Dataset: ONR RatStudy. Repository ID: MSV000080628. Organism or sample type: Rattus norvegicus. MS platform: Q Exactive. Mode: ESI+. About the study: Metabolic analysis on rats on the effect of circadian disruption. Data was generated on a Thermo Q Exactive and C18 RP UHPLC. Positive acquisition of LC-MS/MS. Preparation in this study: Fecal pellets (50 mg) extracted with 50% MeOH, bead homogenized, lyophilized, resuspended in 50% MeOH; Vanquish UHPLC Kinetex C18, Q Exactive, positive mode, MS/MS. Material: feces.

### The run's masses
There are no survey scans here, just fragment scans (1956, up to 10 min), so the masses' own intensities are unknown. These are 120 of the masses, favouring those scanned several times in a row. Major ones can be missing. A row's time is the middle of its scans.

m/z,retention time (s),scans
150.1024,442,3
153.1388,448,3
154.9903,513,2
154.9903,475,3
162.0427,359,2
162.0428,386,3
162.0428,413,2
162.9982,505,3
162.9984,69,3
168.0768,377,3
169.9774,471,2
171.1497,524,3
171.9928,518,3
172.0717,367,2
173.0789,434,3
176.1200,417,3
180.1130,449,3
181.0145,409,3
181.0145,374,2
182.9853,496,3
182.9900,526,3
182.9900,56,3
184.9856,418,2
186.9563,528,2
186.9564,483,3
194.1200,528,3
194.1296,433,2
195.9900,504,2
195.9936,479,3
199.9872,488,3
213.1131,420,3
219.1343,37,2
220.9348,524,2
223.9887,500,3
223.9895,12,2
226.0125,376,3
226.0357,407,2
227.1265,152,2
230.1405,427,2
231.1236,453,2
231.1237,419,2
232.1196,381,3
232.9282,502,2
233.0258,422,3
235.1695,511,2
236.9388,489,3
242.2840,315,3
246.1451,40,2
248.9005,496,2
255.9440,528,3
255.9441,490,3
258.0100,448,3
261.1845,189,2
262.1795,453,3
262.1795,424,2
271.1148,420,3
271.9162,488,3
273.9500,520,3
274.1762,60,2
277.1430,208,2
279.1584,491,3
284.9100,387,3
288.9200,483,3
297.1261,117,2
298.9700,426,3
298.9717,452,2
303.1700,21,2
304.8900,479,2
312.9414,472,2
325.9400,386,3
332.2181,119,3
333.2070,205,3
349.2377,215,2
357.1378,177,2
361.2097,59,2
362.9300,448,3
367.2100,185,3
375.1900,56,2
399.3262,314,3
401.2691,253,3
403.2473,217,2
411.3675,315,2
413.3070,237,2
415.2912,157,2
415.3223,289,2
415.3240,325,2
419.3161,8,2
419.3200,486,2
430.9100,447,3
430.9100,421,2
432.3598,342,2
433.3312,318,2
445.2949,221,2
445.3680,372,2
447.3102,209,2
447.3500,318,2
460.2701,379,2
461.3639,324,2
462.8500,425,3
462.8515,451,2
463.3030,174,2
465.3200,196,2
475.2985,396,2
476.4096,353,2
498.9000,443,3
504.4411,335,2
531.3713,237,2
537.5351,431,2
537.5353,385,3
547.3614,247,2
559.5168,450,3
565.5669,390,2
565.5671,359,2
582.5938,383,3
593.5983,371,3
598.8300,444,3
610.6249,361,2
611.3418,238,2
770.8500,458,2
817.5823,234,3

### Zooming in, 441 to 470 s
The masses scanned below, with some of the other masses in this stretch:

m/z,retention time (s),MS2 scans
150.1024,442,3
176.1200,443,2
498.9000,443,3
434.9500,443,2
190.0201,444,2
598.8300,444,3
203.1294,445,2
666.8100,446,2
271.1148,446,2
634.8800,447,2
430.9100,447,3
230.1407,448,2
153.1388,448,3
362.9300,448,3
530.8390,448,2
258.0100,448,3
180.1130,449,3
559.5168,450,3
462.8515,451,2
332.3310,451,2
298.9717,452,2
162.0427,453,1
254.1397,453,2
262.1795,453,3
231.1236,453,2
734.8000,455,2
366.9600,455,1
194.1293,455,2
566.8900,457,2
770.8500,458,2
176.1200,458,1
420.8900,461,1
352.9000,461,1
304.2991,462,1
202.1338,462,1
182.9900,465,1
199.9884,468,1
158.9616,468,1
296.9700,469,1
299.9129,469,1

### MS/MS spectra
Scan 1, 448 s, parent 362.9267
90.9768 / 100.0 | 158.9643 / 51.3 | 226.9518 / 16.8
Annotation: Likely salt cluster ion. Confidence 0.80.

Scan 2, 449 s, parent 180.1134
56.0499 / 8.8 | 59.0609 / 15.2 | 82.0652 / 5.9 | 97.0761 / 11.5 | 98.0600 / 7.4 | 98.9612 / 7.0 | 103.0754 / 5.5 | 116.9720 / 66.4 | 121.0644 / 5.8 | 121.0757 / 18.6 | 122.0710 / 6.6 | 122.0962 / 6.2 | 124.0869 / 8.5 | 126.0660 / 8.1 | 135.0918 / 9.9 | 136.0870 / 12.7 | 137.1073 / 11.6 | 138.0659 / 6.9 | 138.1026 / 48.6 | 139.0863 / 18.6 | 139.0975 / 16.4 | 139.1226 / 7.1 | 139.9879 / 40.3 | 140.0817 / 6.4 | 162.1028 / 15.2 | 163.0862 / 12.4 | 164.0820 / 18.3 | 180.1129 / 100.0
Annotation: Ion C9H14N3O+, likely [M+H]+ of C9H13N3O; structure open. Confidence 0.73.
Annotated peaks:
180.1129 C9H14N3O+ precursor
164.0820 C8H10N3O+ loss of CH4
163.0862 C9H11N2O+ loss of NH3
162.1028 C9H12N3+ loss of H2O
140.0817 C6H10N3O+ loss of C3H4
139.0863 C7H11N2O+ loss of C2H3N
138.1026 C7H12N3+ loss of C2H2O
138.0659 C6H8N3O+ loss of C3H6
137.1073 C8H13N2+ loss of HNCO
136.0870 C7H10N3+ loss of C2H4O
135.0918 C8H11N2+ loss of CH3NO
126.0660 C5H8N3O+ loss of C4H6
124.0869 C6H10N3+ loss of C3H4O
122.0962 C8H12N+ loss of CH2N2O
122.0710 C6H8N3+ loss of C3H6O
121.0757 C7H9N2+ loss of C2H5NO
121.0644 C8H9O+ loss of CH5N3
98.0600 C5H8NO+ loss of C4H6N2
97.0761 C5H9N2+ loss of C4H5NO
82.0652 C5H8N+ loss of C4H6N2O
59.0609 C2H7N2+ loss of C7H7NO
56.0499 C3H6N+ loss of C6H8N2O

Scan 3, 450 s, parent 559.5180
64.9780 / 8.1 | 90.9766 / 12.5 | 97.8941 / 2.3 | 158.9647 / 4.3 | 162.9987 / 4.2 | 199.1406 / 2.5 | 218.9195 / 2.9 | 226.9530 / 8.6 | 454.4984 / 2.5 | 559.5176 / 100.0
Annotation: Likely inorganic or metal-containing ion. Confidence 0.80.

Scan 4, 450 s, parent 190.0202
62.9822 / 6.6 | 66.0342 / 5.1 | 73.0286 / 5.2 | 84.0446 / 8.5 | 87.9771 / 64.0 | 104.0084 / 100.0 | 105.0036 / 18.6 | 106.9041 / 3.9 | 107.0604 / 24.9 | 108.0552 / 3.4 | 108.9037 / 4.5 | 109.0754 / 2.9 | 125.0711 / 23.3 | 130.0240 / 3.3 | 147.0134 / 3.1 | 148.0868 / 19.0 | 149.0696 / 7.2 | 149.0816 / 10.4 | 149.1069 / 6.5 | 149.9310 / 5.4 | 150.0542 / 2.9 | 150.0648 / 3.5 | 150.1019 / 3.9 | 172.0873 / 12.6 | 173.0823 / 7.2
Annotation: No formula scored well. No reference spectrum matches.

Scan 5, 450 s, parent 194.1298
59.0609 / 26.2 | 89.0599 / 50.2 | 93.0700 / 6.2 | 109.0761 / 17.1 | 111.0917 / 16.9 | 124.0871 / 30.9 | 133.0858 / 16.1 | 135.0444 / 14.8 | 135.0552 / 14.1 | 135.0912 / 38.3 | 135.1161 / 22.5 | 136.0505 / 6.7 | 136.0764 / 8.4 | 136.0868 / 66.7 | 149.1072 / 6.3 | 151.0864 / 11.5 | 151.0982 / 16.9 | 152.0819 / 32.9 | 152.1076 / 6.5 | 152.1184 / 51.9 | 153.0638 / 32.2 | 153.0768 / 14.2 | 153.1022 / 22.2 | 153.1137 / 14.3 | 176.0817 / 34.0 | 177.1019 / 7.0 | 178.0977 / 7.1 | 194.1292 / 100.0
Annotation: Ion formula probably C10H16N3O+. This scan alone may not settle the call. Confidence 0.87.
Annotated peaks:
194.1292 C10H16N3O+ precursor
178.0977 C9H12N3O+ loss of CH4
177.1019 C10H13N2O+ loss of NH3
153.1022 C8H13N2O+ loss of C2H3N
152.1184 C8H14N3+ loss of C2H2O
152.1076 C9H14NO+ loss of CH2N2
152.0819 C7H10N3O+ loss of C3H6
151.0982 C9H13NO+•
151.0864 C8H11N2O+ loss of C2H5N
149.1072 C9H13N2+ loss of CH3NO
136.0868 C7H10N3+ loss of C3H6O
136.0764 C8H10NO+ loss of C2H6N2
135.0912 C8H11N2+ loss of C2H5NO
135.0552 C7H7N2O+ loss of C3H9N
124.0871 C6H10N3+ loss of C4H6O
111.0917 C6H11N2+ loss of C4H5NO
109.0761 C6H9N2+ loss of C4H7NO
93.0700 C7H9+ loss of C3H7N3O
59.0609 C2H7N2+ loss of C8H9NO

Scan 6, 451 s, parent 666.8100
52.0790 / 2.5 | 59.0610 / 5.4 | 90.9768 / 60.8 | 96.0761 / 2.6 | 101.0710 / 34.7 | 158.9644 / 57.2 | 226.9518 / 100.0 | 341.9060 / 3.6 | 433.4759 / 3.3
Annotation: Likely inorganic or metal-containing ion. Confidence 0.80.

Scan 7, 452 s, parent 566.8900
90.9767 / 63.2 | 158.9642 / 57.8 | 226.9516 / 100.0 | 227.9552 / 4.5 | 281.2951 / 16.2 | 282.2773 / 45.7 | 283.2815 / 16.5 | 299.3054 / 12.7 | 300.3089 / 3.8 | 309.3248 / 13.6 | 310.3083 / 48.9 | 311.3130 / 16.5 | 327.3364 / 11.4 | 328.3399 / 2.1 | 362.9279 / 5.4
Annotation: Likely salt cluster ion. Confidence 0.82.

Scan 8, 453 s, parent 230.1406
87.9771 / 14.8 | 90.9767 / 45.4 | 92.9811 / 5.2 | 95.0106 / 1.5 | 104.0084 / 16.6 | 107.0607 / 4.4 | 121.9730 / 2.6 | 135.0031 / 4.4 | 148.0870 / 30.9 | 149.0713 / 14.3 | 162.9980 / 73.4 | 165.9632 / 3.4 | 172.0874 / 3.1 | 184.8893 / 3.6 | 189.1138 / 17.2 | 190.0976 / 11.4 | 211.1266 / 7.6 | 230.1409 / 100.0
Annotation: Ion formula C12H16N5+; adduct and structure open. This scan alone may not settle the call. Much of the strong signal is not assigned to this ion.

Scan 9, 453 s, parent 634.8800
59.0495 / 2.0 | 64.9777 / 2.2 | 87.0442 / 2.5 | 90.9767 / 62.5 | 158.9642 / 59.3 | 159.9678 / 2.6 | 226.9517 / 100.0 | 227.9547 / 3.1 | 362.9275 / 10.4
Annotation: Likely salt cluster ion. Confidence 0.80.

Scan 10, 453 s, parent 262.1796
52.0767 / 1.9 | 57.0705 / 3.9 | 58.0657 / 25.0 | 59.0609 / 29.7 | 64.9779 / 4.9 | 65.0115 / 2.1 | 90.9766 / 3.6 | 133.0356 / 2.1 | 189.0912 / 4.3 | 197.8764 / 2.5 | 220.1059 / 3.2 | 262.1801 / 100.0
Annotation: Ion formula C16H24NO2+; adduct and structure open. This scan alone may not settle the call.

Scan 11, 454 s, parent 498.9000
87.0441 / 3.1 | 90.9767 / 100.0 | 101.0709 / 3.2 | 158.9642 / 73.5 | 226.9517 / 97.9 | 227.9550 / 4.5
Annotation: Likely salt cluster ion. Confidence 0.96.

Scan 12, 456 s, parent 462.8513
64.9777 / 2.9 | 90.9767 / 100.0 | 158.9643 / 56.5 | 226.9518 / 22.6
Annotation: Reads as salt cluster ion (C4H8O10Cl2Na6K+). Confidence 0.87.

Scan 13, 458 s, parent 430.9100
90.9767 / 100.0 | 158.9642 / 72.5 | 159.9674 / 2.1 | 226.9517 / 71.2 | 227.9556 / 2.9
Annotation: Likely salt cluster ion. Confidence 0.80.

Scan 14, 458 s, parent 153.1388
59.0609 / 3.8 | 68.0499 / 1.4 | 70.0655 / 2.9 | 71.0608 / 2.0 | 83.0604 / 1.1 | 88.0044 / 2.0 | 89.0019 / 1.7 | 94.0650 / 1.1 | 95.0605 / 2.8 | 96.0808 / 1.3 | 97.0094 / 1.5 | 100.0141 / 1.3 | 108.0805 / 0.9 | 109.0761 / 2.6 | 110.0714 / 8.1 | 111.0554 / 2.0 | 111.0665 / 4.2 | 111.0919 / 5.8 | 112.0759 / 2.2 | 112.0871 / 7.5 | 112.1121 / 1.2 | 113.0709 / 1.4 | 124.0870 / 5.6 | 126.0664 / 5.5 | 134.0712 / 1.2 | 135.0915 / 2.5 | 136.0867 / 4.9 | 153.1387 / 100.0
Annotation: Ion formula probably C9H17N2+.

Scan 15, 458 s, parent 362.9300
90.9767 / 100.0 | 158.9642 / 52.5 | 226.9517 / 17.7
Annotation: Likely salt cluster ion. Confidence 0.97.

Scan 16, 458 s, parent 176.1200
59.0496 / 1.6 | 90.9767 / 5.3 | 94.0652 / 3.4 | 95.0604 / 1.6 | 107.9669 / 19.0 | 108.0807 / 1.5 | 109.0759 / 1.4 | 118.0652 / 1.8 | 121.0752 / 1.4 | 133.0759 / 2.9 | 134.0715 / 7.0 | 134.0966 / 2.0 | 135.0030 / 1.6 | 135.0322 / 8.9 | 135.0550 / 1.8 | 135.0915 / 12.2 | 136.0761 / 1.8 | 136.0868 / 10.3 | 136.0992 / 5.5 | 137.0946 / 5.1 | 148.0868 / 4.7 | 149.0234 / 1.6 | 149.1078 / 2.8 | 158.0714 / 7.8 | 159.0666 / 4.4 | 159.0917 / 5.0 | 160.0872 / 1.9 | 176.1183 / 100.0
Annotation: Ion formula probably C10H14N3+. Confidence 0.88.
Annotated peaks:
176.1183 C10H14N3+ precursor
160.0872 C9H10N3+ loss of CH4
159.0917 C10H11N2+ loss of NH3
149.1078 C9H13N2+ loss of HCN
148.0868 C8H10N3+ loss of C2H4
137.0946 C7H11N3+•
136.0992 C8H12N2+•
136.0868 C7H10N3+ loss of C3H4
135.0915 C8H11N2+ loss of C2H3N
134.0966 C9H12N+ loss of CH2N2
134.0715 C7H8N3+ loss of C3H6
133.0759 C8H9N2+ loss of C2H5N
121.0752 C7H9N2+ loss of C3H5N
118.0652 C8H8N+ loss of C2H6N2
109.0759 C6H9N2+ loss of C4H5N
108.0807 C7H10N+ loss of C3H4N2
95.0604 C5H7N2+ loss of C5H7N
94.0652 C6H8N+ loss of C4H6N2

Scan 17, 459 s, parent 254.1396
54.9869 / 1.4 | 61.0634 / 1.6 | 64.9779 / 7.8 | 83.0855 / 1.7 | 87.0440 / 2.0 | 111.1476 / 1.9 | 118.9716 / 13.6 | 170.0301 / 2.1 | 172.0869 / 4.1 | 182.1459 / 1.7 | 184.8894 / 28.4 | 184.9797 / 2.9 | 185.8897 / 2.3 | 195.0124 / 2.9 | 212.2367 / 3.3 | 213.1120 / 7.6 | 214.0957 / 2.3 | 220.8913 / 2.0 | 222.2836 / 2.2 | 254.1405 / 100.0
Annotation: Ion formula probably C13H20NO4+. This spectrum alone may not be enough to confirm it.

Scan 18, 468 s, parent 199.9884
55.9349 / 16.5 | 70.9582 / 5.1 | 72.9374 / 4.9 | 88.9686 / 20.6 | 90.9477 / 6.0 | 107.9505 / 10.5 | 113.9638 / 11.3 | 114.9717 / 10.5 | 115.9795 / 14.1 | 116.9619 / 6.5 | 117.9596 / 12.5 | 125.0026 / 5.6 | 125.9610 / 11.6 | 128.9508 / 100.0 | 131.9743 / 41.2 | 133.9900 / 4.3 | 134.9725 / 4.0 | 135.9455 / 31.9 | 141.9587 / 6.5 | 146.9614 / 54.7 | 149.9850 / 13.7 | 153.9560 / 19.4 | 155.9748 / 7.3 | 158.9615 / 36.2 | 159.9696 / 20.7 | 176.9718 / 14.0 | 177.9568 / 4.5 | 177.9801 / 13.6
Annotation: Likely inorganic or metal-containing ion. Confidence 0.80.

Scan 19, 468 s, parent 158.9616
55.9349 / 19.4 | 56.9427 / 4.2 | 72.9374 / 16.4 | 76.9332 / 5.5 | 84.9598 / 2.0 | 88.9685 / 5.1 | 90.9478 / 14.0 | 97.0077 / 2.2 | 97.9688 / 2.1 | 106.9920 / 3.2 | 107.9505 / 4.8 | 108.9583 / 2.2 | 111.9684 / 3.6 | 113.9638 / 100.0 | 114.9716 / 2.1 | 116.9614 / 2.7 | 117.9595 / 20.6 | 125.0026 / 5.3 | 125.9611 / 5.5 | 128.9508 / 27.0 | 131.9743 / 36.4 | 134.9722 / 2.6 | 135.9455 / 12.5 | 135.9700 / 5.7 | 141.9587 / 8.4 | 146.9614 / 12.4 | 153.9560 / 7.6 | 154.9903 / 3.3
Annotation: Likely salt cluster ion. Confidence 0.80.

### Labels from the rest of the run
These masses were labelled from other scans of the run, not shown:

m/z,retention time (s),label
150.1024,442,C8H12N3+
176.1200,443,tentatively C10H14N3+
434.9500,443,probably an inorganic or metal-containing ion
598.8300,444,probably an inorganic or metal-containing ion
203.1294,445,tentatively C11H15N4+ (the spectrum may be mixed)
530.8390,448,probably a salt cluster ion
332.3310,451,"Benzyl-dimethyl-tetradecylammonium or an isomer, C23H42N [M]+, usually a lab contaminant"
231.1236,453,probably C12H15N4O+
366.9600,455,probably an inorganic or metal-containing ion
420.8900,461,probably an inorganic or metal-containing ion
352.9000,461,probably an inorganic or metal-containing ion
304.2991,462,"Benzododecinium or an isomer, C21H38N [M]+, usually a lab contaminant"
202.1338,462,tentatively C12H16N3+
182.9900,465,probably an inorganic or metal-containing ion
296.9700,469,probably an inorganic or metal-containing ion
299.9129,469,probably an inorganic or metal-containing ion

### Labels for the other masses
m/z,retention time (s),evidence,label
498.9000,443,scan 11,probably a salt cluster ion
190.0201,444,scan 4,no label
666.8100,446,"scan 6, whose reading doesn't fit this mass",no label
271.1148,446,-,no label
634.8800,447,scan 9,probably a salt cluster ion
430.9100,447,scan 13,probably a salt cluster ion
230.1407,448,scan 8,probably C12H16N5+ (the spectrum may be mixed)
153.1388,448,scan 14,tentatively C9H17N2+
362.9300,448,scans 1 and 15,probably a salt cluster ion
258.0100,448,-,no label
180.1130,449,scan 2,probably C9H13N3O [M+H]+
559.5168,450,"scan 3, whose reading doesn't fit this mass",no label
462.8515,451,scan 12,probably a salt cluster ion
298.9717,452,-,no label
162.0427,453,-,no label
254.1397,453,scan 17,tentatively C13H20NO4+
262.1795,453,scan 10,probably C16H24NO2+
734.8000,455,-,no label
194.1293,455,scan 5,tentatively C10H16N3O+
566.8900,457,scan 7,probably a salt cluster ion
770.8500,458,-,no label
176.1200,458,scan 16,tentatively C10H14N3+
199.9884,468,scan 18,probably an inorganic or metal-containing ion
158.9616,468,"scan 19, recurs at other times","probably a salt cluster ion (perhaps background, or a peak's tail)"